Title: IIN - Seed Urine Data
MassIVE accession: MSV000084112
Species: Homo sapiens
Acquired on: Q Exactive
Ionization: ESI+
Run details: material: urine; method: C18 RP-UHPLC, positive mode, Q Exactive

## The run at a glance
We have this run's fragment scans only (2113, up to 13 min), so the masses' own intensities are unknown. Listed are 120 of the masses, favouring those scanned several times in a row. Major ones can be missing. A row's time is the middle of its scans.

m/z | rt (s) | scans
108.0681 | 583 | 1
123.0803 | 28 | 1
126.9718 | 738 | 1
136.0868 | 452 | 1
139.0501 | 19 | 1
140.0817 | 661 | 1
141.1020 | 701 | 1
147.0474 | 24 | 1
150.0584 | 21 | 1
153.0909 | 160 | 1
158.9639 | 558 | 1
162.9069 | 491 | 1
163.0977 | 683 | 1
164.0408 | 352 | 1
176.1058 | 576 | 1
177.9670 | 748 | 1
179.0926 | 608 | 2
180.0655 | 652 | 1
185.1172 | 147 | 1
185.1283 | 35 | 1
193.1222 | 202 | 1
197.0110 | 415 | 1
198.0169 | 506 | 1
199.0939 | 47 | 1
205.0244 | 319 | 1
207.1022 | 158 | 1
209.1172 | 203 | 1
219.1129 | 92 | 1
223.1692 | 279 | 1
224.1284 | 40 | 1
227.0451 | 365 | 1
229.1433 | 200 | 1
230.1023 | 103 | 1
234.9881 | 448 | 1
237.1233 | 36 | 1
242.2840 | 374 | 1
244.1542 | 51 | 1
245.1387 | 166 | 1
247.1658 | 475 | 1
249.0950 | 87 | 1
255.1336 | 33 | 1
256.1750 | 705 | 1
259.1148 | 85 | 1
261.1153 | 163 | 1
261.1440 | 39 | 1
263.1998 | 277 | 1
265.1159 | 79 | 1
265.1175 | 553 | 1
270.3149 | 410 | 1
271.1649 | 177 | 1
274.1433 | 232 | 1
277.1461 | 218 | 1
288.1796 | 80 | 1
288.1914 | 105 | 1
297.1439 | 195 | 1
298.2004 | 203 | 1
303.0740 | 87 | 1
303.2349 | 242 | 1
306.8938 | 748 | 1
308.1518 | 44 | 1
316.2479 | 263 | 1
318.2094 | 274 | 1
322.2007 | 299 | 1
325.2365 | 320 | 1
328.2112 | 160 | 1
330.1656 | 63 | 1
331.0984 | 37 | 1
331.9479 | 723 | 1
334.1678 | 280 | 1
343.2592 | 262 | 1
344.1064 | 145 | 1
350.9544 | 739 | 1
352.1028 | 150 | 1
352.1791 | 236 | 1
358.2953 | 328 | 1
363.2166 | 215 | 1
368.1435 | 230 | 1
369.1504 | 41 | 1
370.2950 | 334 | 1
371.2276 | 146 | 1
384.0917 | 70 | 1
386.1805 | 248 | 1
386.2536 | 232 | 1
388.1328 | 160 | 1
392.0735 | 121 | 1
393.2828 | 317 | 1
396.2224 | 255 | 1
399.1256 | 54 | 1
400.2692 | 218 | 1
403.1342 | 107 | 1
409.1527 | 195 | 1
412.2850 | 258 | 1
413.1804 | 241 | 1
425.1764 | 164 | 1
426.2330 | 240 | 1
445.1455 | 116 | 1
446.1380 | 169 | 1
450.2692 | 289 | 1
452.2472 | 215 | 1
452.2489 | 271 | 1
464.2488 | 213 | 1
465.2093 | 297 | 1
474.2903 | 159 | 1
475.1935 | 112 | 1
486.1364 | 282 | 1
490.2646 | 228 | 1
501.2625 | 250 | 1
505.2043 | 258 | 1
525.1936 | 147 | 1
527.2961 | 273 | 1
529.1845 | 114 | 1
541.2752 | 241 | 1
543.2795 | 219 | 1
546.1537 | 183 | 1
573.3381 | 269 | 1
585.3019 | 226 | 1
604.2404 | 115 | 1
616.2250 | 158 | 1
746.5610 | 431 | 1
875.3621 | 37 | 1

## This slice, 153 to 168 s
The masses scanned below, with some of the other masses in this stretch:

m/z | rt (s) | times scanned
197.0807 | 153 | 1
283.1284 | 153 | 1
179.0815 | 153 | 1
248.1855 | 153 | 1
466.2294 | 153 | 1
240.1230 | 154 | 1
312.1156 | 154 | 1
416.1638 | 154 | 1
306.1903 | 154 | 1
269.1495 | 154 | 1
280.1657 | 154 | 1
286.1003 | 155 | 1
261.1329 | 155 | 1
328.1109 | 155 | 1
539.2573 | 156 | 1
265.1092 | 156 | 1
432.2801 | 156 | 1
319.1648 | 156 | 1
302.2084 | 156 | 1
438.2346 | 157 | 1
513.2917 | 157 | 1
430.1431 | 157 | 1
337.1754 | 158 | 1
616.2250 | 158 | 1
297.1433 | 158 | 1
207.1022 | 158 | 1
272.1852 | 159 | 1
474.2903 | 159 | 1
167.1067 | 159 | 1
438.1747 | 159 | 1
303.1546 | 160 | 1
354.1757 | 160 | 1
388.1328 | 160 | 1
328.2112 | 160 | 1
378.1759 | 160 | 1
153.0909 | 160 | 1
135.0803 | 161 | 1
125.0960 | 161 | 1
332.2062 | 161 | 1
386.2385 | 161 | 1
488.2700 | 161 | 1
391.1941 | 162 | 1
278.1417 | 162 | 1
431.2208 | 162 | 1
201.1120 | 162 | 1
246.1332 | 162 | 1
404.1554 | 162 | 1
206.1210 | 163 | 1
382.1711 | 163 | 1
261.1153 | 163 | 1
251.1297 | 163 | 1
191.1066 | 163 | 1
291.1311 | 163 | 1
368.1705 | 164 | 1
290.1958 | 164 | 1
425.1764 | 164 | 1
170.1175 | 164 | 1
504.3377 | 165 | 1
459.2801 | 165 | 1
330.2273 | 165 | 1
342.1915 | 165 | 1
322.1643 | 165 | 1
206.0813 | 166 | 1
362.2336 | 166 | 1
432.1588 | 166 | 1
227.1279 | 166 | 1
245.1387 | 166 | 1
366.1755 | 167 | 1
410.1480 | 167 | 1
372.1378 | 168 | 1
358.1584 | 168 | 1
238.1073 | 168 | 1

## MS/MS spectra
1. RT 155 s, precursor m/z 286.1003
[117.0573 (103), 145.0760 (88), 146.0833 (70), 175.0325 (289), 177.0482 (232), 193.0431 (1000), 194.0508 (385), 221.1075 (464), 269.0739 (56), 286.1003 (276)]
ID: Best ion formula, uncertain: C15H16N3OS+. Estimated probability 0.82.
Assigned peaks:
  286.1003 = precursor
  269.0739 = C15H13N2OS+ (loss of NH3)
  221.1075 = C15H13N2+ (loss of H3NOS)
  194.0508 = C9H10N2OS+•
  193.0431 = C9H9N2OS+ (loss of C6H7N)
  177.0482 = C9H9N2S+
  175.0325 = C9H7N2S+
  145.0760 = C9H9N2+
  117.0573 = C8H7N+•

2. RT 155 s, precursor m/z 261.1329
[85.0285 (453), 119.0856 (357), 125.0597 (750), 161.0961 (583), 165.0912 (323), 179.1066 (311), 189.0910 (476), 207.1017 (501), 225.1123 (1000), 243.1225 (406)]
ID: Likely formula C12H20O6 ([M+H]+, ion C12H21O6+). Estimated probability 0.98.
Assigned peaks:
  243.1225 = C12H19O5+ (loss of H2O)
  225.1123 = C12H17O4+ (loss of 2 H2O)
  207.1017 = C12H15O3+ (loss of 3 H2O)
  189.0910 = C12H13O2+
  179.1066 = C11H15O2+
  165.0912 = C10H13O2+
  161.0961 = C11H13O+
  125.0597 = C7H9O2+
  119.0856 = C9H11+
  85.0285 = C4H5O2+

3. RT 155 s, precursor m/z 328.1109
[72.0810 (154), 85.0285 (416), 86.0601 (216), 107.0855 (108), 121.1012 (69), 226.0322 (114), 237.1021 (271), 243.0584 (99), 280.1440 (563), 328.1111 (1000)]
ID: Best ion formula, uncertain: C17H18N3O2S+. Estimated probability 0.57.
Assigned peaks:
  328.1111 = precursor
  280.1440 = C17H18N3O+ (loss of OS)
  243.0584 = C13H11N2OS+ (loss of C4H7NO)
  237.1021 = C15H13N2O+ (loss of C2H5NOS)
  226.0322 = C13H8NOS+
  121.1012 = C9H13+
  107.0855 = C8H11+
  86.0601 = C4H8NO+
  85.0285 = C4H5O2+
  72.0810 = C4H10N+

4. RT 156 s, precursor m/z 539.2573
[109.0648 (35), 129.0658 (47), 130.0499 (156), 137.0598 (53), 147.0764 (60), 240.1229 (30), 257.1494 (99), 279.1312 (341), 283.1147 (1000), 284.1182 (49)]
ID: Likely formula C24H40N2O10 ([M+Na]+, ion C24H40N2NaO10+). Estimated probability 0.76.
Assigned peaks:
  279.1312 = C12H20N2NaO4+
  257.1494 = C12H21N2O4+
  147.0764 = C5H11N2O3+
  137.0598 = C8H9O2+
  130.0499 = C5H8NO3+
  129.0658 = C5H9N2O2+

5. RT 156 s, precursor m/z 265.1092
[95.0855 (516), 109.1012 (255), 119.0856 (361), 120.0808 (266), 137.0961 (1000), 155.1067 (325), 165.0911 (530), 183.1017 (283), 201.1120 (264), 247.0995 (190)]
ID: Neutral losses: H2O to 247.0995. Ranked ion formulas (unconfirmed): C11H21O5S+, score 0.71. Top candidate: [M+H]+ of C11H20O5S. Assuming C11H21O5S+: fragment formulas: 247.0995 C11H19O4S+, 201.1120 C10H17O4+, 183.1017 C10H15O3+, 165.0911 C10H13O2+, 155.1067 C9H15O2+, 137.0961 C9H13O+, 119.0856 C9H11+, 109.1012 C8H13+, 95.0855 C7H11+. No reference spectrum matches.

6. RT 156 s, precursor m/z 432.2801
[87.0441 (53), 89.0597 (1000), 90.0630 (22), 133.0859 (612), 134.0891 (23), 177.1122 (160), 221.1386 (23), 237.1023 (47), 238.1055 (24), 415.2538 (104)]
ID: [M+NH4]+ of C18H38O10, probably Nonaethylene glycol, OCCOCCOCCOCCOCCOCCOCCOCCOCCO. Estimated probability 0.88.
Ranked candidates for C18H38O10 [M+NH4]+:
  Nonaethylene glycol, OCCOCCOCCOCCOCCOCCOCCOCCOCCO: 88%
  none of these: 12%
Assigned peaks:
  415.2538 = C18H39O10+ (loss of NH3)
  177.1122 = C8H17O4+ from *CCOCCOCCOCCO
  133.0859 = C6H13O3+ from *CCOCCOCCO
  89.0597 = C4H9O2+ from *CCOCCO
  87.0441 = C4H7O2+

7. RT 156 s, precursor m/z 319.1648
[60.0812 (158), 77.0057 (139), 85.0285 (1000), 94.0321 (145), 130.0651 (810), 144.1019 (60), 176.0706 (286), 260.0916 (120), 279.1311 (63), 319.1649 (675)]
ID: [M+H]+ of C17H22N2O4, probably C[N+](C)(C)CC(CC(=O)[O-])OC(=O)Cc1c[nH]c2ccccc12. Estimated probability 0.72.
Ranked candidates for C17H22N2O4 [M+H]+:
  C[N+](C)(C)CC(CC(=O)[O-])OC(=O)Cc1c[nH]c2ccccc12: 72%
  none of these: 28%
Assigned peaks:
  319.1649 = precursor
  260.0916 = C14H14NO4+ (loss of C3H9N)
  176.0706 = C10H10NO2+ from *OC(=O)Cc1c[nH]c2ccccc12
  144.1019 = C7H14NO2+ from *C(CC(=O)[O-])C[N+](C)(C)C
  130.0651 = C9H8N+ indolylmethyl (quinolinium)
  85.0285 = C4H5O2+ acylcarnitine marker
  60.0812 = C3H10N+ protonated trimethylamine

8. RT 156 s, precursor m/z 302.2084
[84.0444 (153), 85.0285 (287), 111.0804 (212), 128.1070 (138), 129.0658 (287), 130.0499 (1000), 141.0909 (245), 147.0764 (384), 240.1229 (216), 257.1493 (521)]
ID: Small ions: 147.0764 C5H11N2O3+, 141.0909 C8H13O2+, 130.0499 C5H8NO3+, 129.0658 C5H9N2O2+, 128.1070 C7H14NO+, 111.0804 C7H11O+, 85.0285 C4H5O2+, 84.0444 C4H6NO+. Often a marker: 84.0444 (glutamate or glutamine fragment); isomers are possible. No confident formula. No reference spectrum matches.

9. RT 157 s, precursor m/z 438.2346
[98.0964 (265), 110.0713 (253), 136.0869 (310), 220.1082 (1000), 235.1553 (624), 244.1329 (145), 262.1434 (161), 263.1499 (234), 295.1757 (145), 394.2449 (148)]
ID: Neutral losses: CO2 to 394.2449, C8H13NO5 to 235.1553. Small ions: 136.0869 C7H10N3+, 110.0713 C5H8N3+, 98.0964 C6H12N+. Often a marker: 110.0713 (histidine immonium); isomers are possible. Ranked ion formulas (unconfirmed): C20H32N5O6+, score 0.19. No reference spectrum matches.

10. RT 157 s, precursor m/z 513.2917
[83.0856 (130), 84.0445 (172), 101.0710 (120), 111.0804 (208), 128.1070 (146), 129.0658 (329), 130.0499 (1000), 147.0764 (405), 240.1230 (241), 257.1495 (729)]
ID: Best ion formula, uncertain: C24H41N4O8+. Estimated probability 0.89.
Assigned peaks:
  257.1495 = C12H21N2O4+
  240.1230 = C12H18NO4+
  147.0764 = C5H11N2O3+
  130.0499 = C5H8NO3+
  129.0658 = C5H9N2O2+
  128.1070 = C7H14NO+
  111.0804 = C7H11O+
  101.0710 = C4H9N2O+
  84.0445 = C4H6NO+
  83.0856 = C6H11+

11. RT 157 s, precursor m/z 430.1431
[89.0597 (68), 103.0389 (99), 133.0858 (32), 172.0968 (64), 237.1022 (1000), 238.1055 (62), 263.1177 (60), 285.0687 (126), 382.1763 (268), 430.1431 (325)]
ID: Likely formula C21H23N3O5S ([M+H]+, ion C21H24N3O5S+). Estimated probability 0.96. Class: Benzothiazepines.
Ranked candidates for C21H23N3O5S [M+H]+:
  O=C(O)COCCN1CCN(C2=Nc3ccc(O)cc3S(=O)c3ccccc32)CC1 (in silico): 20%
  none of these: 80%
Assigned peaks:
  430.1431 = precursor
  382.1763 = C21H24N3O4+ (loss of OS)
  285.0687 = C15H13N2O2S+
  263.1177 = C17H15N2O+
  237.1022 = C15H13N2O+
  172.0968 = C8H14NO3+
  103.0389 = C4H7O3+

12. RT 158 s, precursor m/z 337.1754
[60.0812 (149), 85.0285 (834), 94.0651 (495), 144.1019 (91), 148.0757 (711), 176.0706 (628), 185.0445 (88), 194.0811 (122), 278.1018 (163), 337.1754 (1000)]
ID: Likely formula C17H24N2O5 ([M+H]+, ion C17H25N2O5+). Estimated probability 0.90.
Ranked candidates for C17H24N2O5 [M+H]+:
  C[N+](C)(C)CC(CC(=O)[O-])OC(=O)CCC(=O)Nc1ccccc1 (in silico): 22%
  none of these: 78%
Assigned peaks:
  337.1754 = precursor
  278.1018 = C14H16NO5+ (loss of C3H9N)
  194.0811 = C10H12NO3+
  185.0445 = C8H9O5+
  176.0706 = C10H10NO2+
  148.0757 = C9H10NO+
  144.1019 = C7H14NO2+
  94.0651 = C6H8N+
  85.0285 = C4H5O2+
  60.0812 = C3H10N+

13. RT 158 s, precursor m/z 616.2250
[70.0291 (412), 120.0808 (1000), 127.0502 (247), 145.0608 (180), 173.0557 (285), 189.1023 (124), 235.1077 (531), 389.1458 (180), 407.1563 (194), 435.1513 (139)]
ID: Likely formula C28H33N5O11 ([M+H]+, ion C28H34N5O11+). Estimated probability 1.00.
Ranked candidates for C28H33N5O11 [M+H]+:
  NC(CC(=O)O)C(=O)NCC(=O)NC(CC(=O)O)C(=O)NC(Cc1ccccc1)C(=O)NC(Cc1ccc(O)cc1)C(=O)O (in silico): 21%
  none of these: 79%
Assigned peaks:
  435.1513 = C19H23N4O8+
  235.1077 = C12H15N2O3+
  189.1023 = C11H13N2O+
  173.0557 = C6H9N2O4+
  145.0608 = C5H9N2O3+
  127.0502 = C5H7N2O2+
  120.0808 = C8H10N+
  70.0291 = C3H4NO+

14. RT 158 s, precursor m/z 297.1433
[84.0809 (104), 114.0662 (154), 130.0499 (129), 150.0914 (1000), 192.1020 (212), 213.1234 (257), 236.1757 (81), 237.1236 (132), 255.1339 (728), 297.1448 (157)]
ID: Best ion formula, uncertain: C14H21N2O5+. Estimated probability 0.51.
Assigned peaks:
  297.1448 = precursor
  255.1339 = C12H19N2O4+ (loss of C2H2O)
  237.1236 = C12H17N2O3+ (loss of C2H4O2)
  213.1234 = C10H17N2O3+ (loss of C4H4O2)
  192.1020 = C11H14NO2+
  150.0914 = C9H12NO+
  130.0499 = C5H8NO3+
  84.0809 = C5H10N+

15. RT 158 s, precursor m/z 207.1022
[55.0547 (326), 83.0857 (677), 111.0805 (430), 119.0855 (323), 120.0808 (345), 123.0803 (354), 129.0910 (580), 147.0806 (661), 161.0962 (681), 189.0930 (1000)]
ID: Neutral losses: H2O to 189.0930, CH2O2 to 161.0962, C2H4O2 to 147.0806. Small ions: 129.0910 C7H13O2+, 123.0803 C8H11O+, 119.0855 C9H11+, 111.0805 C7H11O+, 83.0857 C6H11+, 55.0547 C4H7+. No confident formula. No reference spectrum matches.

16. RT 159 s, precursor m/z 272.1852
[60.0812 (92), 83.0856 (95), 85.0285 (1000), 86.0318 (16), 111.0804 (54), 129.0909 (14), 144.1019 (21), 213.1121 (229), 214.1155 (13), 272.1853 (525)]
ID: acylcarnitine; CAR 7:1; C14H25NO4; [M+H]+.
Assigned peaks:
  272.1853 = precursor
  213.1121 = C11H17O4+ (loss of C3H9N)
  111.0804 = C7H11O+
  85.0285 = C4H5O2+
  83.0856 = C6H11+
  60.0812 = C3H10N+

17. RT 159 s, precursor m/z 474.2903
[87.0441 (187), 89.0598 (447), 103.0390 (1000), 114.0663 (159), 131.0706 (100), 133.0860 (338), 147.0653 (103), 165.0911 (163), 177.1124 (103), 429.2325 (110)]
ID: Likely formula C20H40O11 ([M+NH4]+, ion C20H44NO11+). Estimated probability 0.94.
Ranked candidates for C20H40O11 [M+NH4]+:
  CCOC(=O)COCCOCCOCCOCCOCCOCCOCCOCCO (in silico): 19%
  none of these: 81%
Assigned peaks:
  429.2325 = C18H37O11+ (loss of C2H7N)
  177.1124 = C8H17O4+
  165.0911 = C10H13O2+
  147.0653 = C6H11O4+
  133.0860 = C6H13O3+
  131.0706 = C6H11O3+
  103.0390 = C4H7O3+
  89.0598 = C4H9O2+
  87.0441 = C4H7O2+

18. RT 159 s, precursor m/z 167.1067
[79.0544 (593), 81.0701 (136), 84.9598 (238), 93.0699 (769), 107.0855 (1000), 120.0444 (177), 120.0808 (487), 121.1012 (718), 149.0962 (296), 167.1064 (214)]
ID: Neutral losses: H2O to 149.0962, CH2O2 to 121.1012, C2H4O2 to 107.0855. Ranked ion formulas (unconfirmed): C10H15O2+, score 0.92. Assuming C10H15O2+: assigned ions: 149.0962 C10H13O+, 121.1012 C9H13+, 107.0855 C8H11+, 93.0699 C7H9+, 81.0701 C6H9+, 79.0544 C6H7+. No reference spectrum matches.

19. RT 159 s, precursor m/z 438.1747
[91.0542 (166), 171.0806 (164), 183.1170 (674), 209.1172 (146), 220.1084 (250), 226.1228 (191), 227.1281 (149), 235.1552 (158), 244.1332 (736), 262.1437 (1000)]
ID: Likely formula C21H27NO9 ([M+H]+, ion C21H28NO9+). Estimated probability 0.81.
Assigned peaks:
  262.1437 = C15H20NO3+
  244.1332 = C15H18NO2+
  227.1281 = C12H19O4+
  226.1228 = C15H16NO+
  220.1084 = C13H16O3+•
  209.1172 = C12H17O3+
  183.1170 = C14H15+
  171.0806 = C12H11O+
  91.0542 = C7H7+

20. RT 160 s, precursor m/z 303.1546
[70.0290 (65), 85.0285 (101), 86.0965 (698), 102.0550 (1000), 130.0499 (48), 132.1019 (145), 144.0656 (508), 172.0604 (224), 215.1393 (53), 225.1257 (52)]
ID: Likely formula C13H22N2O6 ([M+H]+, ion C13H23N2O6+). Estimated probability 0.90. Class: Carboxylic acids and derivatives.
Assigned peaks:
  215.1393 = C10H19N2O3+ (loss of C3H4O3)
  172.0604 = C7H10NO4+
  144.0656 = C6H10NO3+
  132.1019 = C6H14NO2+
  130.0499 = C5H8NO3+
  102.0550 = C4H8NO2+
  86.0965 = C5H12N+
  85.0285 = C4H5O2+
  70.0290 = C3H4NO+

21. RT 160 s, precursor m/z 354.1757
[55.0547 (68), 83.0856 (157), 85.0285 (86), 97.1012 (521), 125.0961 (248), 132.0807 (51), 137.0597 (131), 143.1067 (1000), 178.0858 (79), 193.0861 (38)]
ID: Likely formula C14H24O9 ([M+NH4]+, ion C14H28NO9+). Estimated probability 0.97.
Assigned peaks:
  178.0858 = C10H12NO2+
  143.1067 = C8H15O2+
  137.0597 = C8H9O2+
  125.0961 = C8H13O+
  97.1012 = C7H13+
  85.0285 = C4H5O2+
  83.0856 = C6H11+
  55.0547 = C4H7+

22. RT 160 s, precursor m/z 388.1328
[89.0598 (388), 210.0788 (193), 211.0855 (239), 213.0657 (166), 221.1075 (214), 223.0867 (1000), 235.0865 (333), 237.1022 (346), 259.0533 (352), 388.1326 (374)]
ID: Best ion formula, uncertain: C19H22N3O4S+. Estimated probability 0.53.
Assigned peaks:
  388.1326 = precursor
  259.0533 = C13H11N2O2S+
  237.1022 = C15H13N2O+
  235.0865 = C15H11N2O+
  223.0867 = C14H11N2O+
  221.1075 = C15H13N2+
  213.0657 = C12H9N2O2+

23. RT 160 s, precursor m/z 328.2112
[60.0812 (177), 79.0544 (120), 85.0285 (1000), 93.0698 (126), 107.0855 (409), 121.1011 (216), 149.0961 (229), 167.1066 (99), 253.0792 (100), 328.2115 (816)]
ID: Level 3: CAR 10:2;O | C17H29NO5 | [M+H]+.
Assigned peaks:
  328.2115 = precursor
  167.1066 = C10H15O2+
  149.0961 = C10H13O+
  121.1011 = C9H13+
  107.0855 = C8H11+
  93.0698 = C7H9+
  85.0285 = C4H5O2+
  79.0544 = C6H7+
  60.0812 = C3H10N+

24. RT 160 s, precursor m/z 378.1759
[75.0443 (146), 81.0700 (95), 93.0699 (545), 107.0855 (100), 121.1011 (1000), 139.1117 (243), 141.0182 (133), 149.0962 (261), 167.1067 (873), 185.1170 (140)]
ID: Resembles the [M+NH4]+ spectrum of [(2S,3R,4S,5S,6R)-3,4,5-trihydroxy-6-(hydroxymethyl)oxan-2-yl] (2E,6E)-8-hydroxy-2,6-dimethylocta-2,6-dienoate (CC(=CCO)CCC=C(C)C(=O)OC1OC(CO)C(O)C(O)C1O, m/z 364.1966); the precursor differs by +O -H2. Ion C16H28NO9+, neutral C16H24O9. Reads as CH2 oxidized to a carbonyl. The formula is firmer than the structure.
Assigned peaks:
  185.1170 = C10H17O3+
  167.1067 = C10H15O2+
  149.0962 = C10H13O+
  141.0182 = C6H5O4+
  139.1117 = C9H15O+
  121.1011 = C9H13+
  107.0855 = C8H11+
  93.0699 = C7H9+
  81.0700 = C6H9+
  75.0443 = C3H7O2+

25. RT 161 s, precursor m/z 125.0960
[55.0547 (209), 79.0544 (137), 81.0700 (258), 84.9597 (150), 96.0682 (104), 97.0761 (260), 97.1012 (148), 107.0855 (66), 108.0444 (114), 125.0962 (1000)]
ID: The ion is C8H13O+. Estimated probability 1.00.
Assigned peaks:
  125.0962 = precursor
  107.0855 = C8H11+ (loss of H2O)
  97.1012 = C7H13+ (loss of CO)
  81.0700 = C6H9+ (loss of C2H4O)
  79.0544 = C6H7+ (loss of C2H6O)
  55.0547 = C4H7+ (loss of C4H6O)

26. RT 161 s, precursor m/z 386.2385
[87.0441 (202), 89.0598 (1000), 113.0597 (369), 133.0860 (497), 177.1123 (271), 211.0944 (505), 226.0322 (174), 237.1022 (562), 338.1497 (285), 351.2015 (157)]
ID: Likely formula C16H32O9 ([M+NH4]+, ion C16H36NO9+). Estimated probability 0.77.
Assigned peaks:
  351.2015 = C16H31O8+ (loss of H2O + NH3)
  177.1123 = C8H17O4+
  133.0860 = C6H13O3+
  113.0597 = C6H9O2+
  89.0598 = C4H9O2+
  87.0441 = C4H7O2+

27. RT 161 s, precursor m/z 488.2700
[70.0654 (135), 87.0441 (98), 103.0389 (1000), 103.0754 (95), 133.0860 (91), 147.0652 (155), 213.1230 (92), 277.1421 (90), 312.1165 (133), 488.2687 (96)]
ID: Best ion formula, uncertain: C20H42NO12+. Estimated probability 0.51.
Ranked candidates for C20H38O12 [M+NH4]+:
  COC(=O)CCOCCOCCOCCOCCOCCOCCOCCOCC(=O)O: 11%
  COC(=O)COCCOCCOCCOCCOCCOCCOCCOCC(=O)OC: 6%
  CC(=O)OCCOCCOCCOCCOCCOCCOCCOCCOCC(=O)O: 5%
  none of these: 78%
Assigned peaks:
  488.2687 = precursor
  147.0652 = C6H11O4+
  133.0860 = C6H13O3+
  103.0754 = C5H11O2+
  103.0389 = C4H7O3+
  87.0441 = C4H7O2+

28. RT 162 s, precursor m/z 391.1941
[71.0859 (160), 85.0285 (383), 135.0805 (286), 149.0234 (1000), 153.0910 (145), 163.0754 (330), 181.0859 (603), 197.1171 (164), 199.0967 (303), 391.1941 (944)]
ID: Appears at about the same time as scan 26, and the two masses fit one molecule, C16H32O9, as [M+NH4]+ there and [M+Na]+ here. That would make the ion C16H32NaO9+.
Assigned peaks:
  391.1941 = precursor
  199.0967 = C10H15O4+
  197.1171 = C11H17O3+
  181.0859 = C10H13O3+
  163.0754 = C10H11O2+
  153.0910 = C9H13O2+
  149.0234 = C8H5O3+
  135.0805 = C9H11O+
  85.0285 = C4H5O2+
  71.0859 = C5H11+

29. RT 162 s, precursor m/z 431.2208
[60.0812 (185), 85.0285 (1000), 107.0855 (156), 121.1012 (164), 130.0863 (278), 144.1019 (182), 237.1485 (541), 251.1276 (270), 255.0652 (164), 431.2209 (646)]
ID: Ranked ion formulas (unconfirmed): C20H35N2O6S+, score 0.56. Top candidate: [M+H]+ of C20H34N2O6S. Assuming C20H35N2O6S+: assigned product ions: 255.0652 C7H15N2O6S+, 251.1276 C14H19O4+, 237.1485 C14H21O3+, 144.1019 C7H14NO2+, 130.0863 C6H12NO2+, 121.1012 C9H13+, 107.0855 C8H11+, 85.0285 C4H5O2+, 60.0812 C3H10N+. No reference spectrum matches.

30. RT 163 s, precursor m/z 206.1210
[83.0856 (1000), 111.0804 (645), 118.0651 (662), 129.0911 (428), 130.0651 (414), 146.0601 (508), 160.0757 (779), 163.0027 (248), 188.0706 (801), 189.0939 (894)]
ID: Neutral losses: NH3 to 189.0939. Small ions: 129.0911 C7H13O2+, 83.0856 C6H11+. No confident formula. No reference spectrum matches.

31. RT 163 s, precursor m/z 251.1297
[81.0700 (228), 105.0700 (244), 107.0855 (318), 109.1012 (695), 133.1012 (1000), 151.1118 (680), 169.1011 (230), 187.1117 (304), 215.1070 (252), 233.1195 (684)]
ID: Best ion formula, uncertain: C11H23O4S+. May be an in-source fragment. Estimated probability 0.75.
Assigned peaks:
  233.1195 = C11H21O3S+ (loss of H2O)
  151.1118 = C10H15O+
  133.1012 = C10H13+
  109.1012 = C8H13+
  107.0855 = C8H11+
  105.0700 = C8H9+
  81.0700 = C6H9+

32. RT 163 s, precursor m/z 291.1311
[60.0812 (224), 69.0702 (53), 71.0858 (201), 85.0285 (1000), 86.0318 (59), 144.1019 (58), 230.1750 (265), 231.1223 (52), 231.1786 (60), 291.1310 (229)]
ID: Likely formula C13H20N2O4 ([M+Na]+, ion C13H20N2NaO4+). Estimated probability 0.78.
Assigned peaks:
  291.1310 = precursor
  144.1019 = C7H14NO2+
  85.0285 = C4H5O2+
  71.0858 = C5H11+
  69.0702 = C5H9+
  60.0812 = C3H10N+

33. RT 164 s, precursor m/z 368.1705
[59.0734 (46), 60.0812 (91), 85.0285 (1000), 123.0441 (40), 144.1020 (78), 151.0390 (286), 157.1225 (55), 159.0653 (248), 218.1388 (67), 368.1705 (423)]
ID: Best ion formula, uncertain: C18H26NO7+. Estimated probability 0.70.
Assigned peaks:
  368.1705 = precursor
  218.1388 = C10H20NO4+
  159.0653 = C7H11O4+
  157.1225 = C9H17O2+
  151.0390 = C8H7O3+
  144.1020 = C7H14NO2+
  85.0285 = C4H5O2+
  60.0812 = C3H10N+

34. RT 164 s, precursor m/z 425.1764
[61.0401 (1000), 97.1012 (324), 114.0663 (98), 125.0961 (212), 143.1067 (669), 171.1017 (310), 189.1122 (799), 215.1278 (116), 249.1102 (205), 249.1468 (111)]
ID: Likely formula C19H30O9 ([M+Na]+, ion C19H30NaO9+). This scan alone may not settle the call. Estimated probability 0.74.
Assigned peaks:
  249.1468 = C13H22NaO3+
  249.1102 = C12H18NaO4+
  215.1278 = C11H19O4+
  189.1122 = C9H17O4+
  171.1017 = C9H15O3+
  143.1067 = C8H15O2+
  125.0961 = C8H13O+
  97.1012 = C7H13+

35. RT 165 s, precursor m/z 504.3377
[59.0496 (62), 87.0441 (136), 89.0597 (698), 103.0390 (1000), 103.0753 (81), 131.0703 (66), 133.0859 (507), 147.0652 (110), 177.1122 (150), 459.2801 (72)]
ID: Likely formula C22H46O11 ([M+NH4]+, ion C22H50NO11+). Estimated probability 0.76.
Assigned peaks:
  459.2801 = C20H43O11+ (loss of C2H7N)
  177.1122 = C8H17O4+
  147.0652 = C6H11O4+
  133.0859 = C6H13O3+
  131.0703 = C6H11O3+
  103.0753 = C5H11O2+
  103.0390 = C4H7O3+
  89.0597 = C4H9O2+
  87.0441 = C4H7O2+
  59.0496 = C3H7O+

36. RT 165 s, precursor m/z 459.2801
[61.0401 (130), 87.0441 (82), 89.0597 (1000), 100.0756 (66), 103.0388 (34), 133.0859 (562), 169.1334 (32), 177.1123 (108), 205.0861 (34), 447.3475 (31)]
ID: [M+H]+ of C20H42O11, probably decaethylene glycol, OCCOCCOCCOCCOCCOCCOCCOCCOCCOCCO. Estimated probability 0.89.
Ranked candidates for C20H42O11 [M+H]+:
  decaethylene glycol, OCCOCCOCCOCCOCCOCCOCCOCCOCCOCCO: 89%
  none of these: 11%
Assigned peaks:
  177.1123 = C8H17O4+ from *CCOCCOCCOCCO
  133.0859 = C6H13O3+ from *CCOCCOCCO
  89.0597 = C4H9O2+ from *CCOCCO
  87.0441 = C4H7O2+

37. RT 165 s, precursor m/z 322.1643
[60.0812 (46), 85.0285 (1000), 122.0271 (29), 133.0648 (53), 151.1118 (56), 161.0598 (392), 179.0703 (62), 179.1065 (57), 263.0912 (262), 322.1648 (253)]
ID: Best ion formula, uncertain: C17H24NO5+. Estimated probability 0.81.
Assigned peaks:
  322.1648 = precursor
  263.0912 = C14H15O5+ (loss of C3H9N)
  179.1065 = C11H15O2+
  179.0703 = C10H11O3+
  161.0598 = C10H9O2+
  151.1118 = C10H15O+
  133.0648 = C9H9O+
  85.0285 = C4H5O2+
  60.0812 = C3H10N+

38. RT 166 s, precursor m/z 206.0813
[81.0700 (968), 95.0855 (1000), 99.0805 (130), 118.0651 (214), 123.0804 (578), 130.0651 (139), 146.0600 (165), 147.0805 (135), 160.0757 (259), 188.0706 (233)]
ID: [M+H]+ of C11H11NO3, probably Indolelactic acid, O=C(O)C(O)Cc1c[nH]c2ccccc12. Estimated probability 0.76.
Ranked candidates for C11H11NO3 [M+H]+:
  Indolelactic acid, O=C(O)C(O)Cc1c[nH]c2ccccc12: 76%
  none of these: 24%
Assigned peaks:
  188.0706 = C11H10NO2+ (loss of H2O)
  160.0757 = C10H10NO+ (loss of CH2O2)
  147.0805 = C10H11O+ (loss of CHNO2)
  146.0600 = C9H8NO+ (loss of C2H4O2)
  130.0651 = C9H8N+ indolylmethyl (quinolinium)
  123.0804 = C8H11O+ (loss of C3HNO2)
  118.0651 = C8H8N+ from *c1c[nH]c2ccccc12
  81.0700 = C6H9+

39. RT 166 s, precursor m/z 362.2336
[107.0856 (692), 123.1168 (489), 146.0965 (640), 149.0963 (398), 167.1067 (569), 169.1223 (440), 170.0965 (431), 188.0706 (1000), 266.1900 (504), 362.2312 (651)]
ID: Ranked ion formulas (unconfirmed): C21H32NO4+, score 0.82. Top candidate: [M+H]+ of C21H31NO4. Assuming C21H32NO4+: fragments: 266.1900 C19H24N+, 188.0706 C11H10NO2+, 170.0965 C12H12N+, 169.1223 C10H17O2+, 167.1067 C10H15O2+, 149.0963 C10H13O+, 146.0965 C10H12N+, 123.1168 C9H15+, 107.0856 C8H11+. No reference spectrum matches.

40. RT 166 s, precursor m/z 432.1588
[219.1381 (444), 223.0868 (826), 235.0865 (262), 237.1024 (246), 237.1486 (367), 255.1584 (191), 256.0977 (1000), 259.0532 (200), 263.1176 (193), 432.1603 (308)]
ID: Ranked ion formulas (unconfirmed): C21H26N3O5S+, score 0.79. Top candidate: [M+H]+ of C21H25N3O5S. Assuming C21H26N3O5S+: fragments: 263.1176 C17H15N2O+, 259.0532 C13H11N2O2S+, 256.0977 C15H14NO3+, 237.1486 C14H21O3+, 237.1024 C15H13N2O+, 235.0865 C15H11N2O+, 223.0868 C14H11N2O+, 219.1381 C14H19O2+. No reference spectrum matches.

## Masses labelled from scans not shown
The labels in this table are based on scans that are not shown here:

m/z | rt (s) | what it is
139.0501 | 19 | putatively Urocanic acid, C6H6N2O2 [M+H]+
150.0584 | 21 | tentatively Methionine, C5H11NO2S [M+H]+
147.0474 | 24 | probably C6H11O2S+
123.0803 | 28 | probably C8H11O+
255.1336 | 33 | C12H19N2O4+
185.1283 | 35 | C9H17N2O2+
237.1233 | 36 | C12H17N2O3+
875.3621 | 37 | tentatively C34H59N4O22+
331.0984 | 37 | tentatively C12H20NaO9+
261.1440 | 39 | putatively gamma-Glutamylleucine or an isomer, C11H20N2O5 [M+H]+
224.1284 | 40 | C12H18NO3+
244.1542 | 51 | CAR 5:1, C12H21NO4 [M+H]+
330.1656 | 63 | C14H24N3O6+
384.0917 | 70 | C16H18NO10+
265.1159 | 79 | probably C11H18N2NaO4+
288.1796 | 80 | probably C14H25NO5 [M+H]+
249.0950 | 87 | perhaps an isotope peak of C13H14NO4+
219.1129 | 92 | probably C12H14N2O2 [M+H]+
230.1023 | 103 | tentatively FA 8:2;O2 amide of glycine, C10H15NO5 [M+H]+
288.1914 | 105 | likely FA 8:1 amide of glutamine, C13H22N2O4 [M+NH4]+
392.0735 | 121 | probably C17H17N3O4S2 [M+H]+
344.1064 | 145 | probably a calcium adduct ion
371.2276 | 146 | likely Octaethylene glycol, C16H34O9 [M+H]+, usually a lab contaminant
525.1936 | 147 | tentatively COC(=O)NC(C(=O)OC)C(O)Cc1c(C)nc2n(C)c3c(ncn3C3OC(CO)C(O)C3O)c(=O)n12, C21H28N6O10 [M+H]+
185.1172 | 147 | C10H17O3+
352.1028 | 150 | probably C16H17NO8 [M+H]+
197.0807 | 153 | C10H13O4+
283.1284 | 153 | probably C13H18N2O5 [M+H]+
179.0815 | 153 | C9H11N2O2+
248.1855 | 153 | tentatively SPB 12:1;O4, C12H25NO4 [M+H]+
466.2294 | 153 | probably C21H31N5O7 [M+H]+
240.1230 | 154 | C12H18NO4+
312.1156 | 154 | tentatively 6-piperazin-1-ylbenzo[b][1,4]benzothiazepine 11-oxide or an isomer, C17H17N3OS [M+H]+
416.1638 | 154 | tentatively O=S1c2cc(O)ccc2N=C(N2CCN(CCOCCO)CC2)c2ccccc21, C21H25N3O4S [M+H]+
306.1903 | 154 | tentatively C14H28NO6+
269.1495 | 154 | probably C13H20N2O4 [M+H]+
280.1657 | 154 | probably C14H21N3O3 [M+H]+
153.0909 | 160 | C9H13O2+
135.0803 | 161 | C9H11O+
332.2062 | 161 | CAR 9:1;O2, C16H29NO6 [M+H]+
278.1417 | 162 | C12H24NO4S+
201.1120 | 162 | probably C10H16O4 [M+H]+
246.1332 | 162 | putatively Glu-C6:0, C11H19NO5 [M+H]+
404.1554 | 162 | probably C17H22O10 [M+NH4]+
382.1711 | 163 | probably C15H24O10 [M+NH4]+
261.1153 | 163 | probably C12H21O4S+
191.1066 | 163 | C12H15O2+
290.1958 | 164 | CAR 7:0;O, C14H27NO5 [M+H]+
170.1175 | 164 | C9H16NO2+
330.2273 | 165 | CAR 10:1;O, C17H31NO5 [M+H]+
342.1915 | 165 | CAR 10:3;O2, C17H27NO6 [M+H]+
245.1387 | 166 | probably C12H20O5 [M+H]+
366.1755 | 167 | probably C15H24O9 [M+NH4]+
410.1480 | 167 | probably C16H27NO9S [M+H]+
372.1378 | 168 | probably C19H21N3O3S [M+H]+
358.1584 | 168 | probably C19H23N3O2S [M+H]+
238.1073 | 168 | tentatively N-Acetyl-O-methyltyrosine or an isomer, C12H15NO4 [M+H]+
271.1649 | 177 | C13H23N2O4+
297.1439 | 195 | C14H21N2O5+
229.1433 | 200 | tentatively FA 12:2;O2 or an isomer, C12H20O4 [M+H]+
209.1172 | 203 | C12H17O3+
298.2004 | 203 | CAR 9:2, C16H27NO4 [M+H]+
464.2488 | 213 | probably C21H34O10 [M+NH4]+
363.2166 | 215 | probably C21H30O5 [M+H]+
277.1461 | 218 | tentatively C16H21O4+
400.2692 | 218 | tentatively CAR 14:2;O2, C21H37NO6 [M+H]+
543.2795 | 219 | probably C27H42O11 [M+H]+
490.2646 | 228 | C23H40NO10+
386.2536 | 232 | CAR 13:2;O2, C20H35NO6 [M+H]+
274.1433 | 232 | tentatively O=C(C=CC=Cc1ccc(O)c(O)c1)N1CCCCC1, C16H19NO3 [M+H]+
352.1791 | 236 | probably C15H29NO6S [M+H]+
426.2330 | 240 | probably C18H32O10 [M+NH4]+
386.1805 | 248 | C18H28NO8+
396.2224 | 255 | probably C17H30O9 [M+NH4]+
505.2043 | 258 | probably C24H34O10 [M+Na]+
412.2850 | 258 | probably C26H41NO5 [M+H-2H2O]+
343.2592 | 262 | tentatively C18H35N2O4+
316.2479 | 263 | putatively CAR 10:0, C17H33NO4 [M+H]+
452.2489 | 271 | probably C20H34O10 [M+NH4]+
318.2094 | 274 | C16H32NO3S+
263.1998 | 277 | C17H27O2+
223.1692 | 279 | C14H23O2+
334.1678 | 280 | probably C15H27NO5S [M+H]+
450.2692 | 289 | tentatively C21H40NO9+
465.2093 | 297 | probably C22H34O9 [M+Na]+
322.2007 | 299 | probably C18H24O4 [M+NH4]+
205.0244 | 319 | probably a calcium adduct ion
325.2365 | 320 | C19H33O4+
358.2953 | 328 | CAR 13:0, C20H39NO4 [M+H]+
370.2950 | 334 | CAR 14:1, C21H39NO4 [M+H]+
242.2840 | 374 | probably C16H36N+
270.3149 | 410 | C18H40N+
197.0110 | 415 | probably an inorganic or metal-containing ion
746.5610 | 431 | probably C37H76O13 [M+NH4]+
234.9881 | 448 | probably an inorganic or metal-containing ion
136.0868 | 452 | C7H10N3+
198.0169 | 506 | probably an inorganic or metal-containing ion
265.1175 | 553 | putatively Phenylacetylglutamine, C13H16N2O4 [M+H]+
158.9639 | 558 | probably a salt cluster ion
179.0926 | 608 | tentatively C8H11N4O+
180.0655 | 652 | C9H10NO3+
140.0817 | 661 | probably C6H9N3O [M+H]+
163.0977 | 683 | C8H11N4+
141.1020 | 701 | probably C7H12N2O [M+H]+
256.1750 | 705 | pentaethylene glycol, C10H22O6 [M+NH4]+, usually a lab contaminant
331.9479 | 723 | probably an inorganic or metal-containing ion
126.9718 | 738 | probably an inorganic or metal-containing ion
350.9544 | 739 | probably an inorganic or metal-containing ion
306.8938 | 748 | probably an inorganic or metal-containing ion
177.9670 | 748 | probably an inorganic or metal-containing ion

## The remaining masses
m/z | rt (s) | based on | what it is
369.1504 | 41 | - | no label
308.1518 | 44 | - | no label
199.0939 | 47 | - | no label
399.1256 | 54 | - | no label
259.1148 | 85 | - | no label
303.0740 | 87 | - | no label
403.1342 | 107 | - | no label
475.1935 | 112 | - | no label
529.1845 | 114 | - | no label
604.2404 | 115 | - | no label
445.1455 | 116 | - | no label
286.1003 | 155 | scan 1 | tentatively C15H16N3OS+
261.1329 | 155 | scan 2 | probably C12H20O6 [M+H]+
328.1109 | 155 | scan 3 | tentatively C17H18N3O2S+
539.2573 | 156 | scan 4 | probably C24H40N2O10 [M+Na]+
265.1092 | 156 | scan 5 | no label
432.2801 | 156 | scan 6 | likely Nonaethylene glycol, C18H38O10 [M+NH4]+, usually a lab contaminant
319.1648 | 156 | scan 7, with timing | likely C[N+](C)(C)CC(CC(=O)[O-])OC(=O)Cc1c[nH]c2ccccc12, C17H22N2O4 [M+H]+, though it may just be [M+H-H2O]+ of the molecule that gives 337.1754 (C17H24N2O5)
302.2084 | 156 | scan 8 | no label
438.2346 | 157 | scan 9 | no label
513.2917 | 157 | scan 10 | tentatively C24H41N4O8+
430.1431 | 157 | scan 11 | probably C21H23N3O5S [M+H]+
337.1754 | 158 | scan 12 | probably C17H24N2O5 [M+H]+
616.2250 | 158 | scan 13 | probably C28H33N5O11 [M+H]+
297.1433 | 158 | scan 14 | tentatively C14H21N2O5+
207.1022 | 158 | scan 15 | no label
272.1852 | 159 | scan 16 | CAR 7:1, C14H25NO4 [M+H]+
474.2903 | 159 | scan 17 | probably C20H40O11 [M+NH4]+
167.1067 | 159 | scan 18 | no label
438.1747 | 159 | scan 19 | probably C21H27NO9 [M+H]+
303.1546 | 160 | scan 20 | probably C13H22N2O6 [M+H]+
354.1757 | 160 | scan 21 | probably C14H24O9 [M+NH4]+
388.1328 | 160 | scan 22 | tentatively C19H22N3O4S+
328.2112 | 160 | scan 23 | CAR 10:2;O, C17H29NO5 [M+H]+
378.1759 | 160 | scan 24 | probably C16H24O9 [M+NH4]+
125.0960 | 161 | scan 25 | C8H13O+
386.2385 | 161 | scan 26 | probably C16H32O9 [M+NH4]+
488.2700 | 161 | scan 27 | tentatively C20H42NO12+
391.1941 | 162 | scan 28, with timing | probably [M+Na]+ of the molecule that gives 386.2385 (C16H32O9)
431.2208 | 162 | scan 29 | no label
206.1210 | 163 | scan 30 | no label
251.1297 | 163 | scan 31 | tentatively C11H23O4S+
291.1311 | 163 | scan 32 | probably C13H20N2O4 [M+Na]+
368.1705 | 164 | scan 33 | tentatively C18H26NO7+
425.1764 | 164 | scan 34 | probably C19H30O9 [M+Na]+
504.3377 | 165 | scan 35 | probably C22H46O11 [M+NH4]+
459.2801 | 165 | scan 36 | likely decaethylene glycol, C20H42O11 [M+H]+, usually a lab contaminant
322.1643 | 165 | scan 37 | tentatively C17H24NO5+
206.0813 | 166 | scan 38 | likely Indolelactic acid, C11H11NO3 [M+H]+
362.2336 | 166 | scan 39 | no label
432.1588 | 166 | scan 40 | no label
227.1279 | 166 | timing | probably [M+H-H2O]+ of the molecule that gives 245.1387 (C12H20O5)
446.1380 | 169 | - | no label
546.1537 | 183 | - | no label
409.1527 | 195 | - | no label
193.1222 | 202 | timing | probably [M+H-2H2O]+ of the molecule that gives 229.1433 (tentatively FA 12:2;O2 or an isomer)
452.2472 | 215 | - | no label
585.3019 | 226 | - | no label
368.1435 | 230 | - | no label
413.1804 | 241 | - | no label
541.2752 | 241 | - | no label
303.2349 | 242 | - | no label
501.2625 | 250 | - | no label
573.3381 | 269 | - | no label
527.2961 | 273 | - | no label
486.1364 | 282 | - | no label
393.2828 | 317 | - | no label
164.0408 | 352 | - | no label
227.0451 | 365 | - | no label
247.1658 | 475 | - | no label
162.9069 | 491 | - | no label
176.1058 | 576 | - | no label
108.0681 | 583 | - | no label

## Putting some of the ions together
- At 161 s, 2 masses probably come from one molecule, C16H32O9: 386.2385 [M+NH4]+ and 391.1941 [M+Na]+.
- At 166 s, 2 masses probably come from one molecule, C12H20O5: 245.1387 [M+H]+ and 227.1279 [M+H-H2O]+.
- At 200 s, 2 masses probably come from one molecule, tentatively FA 12:2;O2 or an isomer (C12H20O4): 229.1433 [M+H]+ and 193.1222 [M+H-2H2O]+.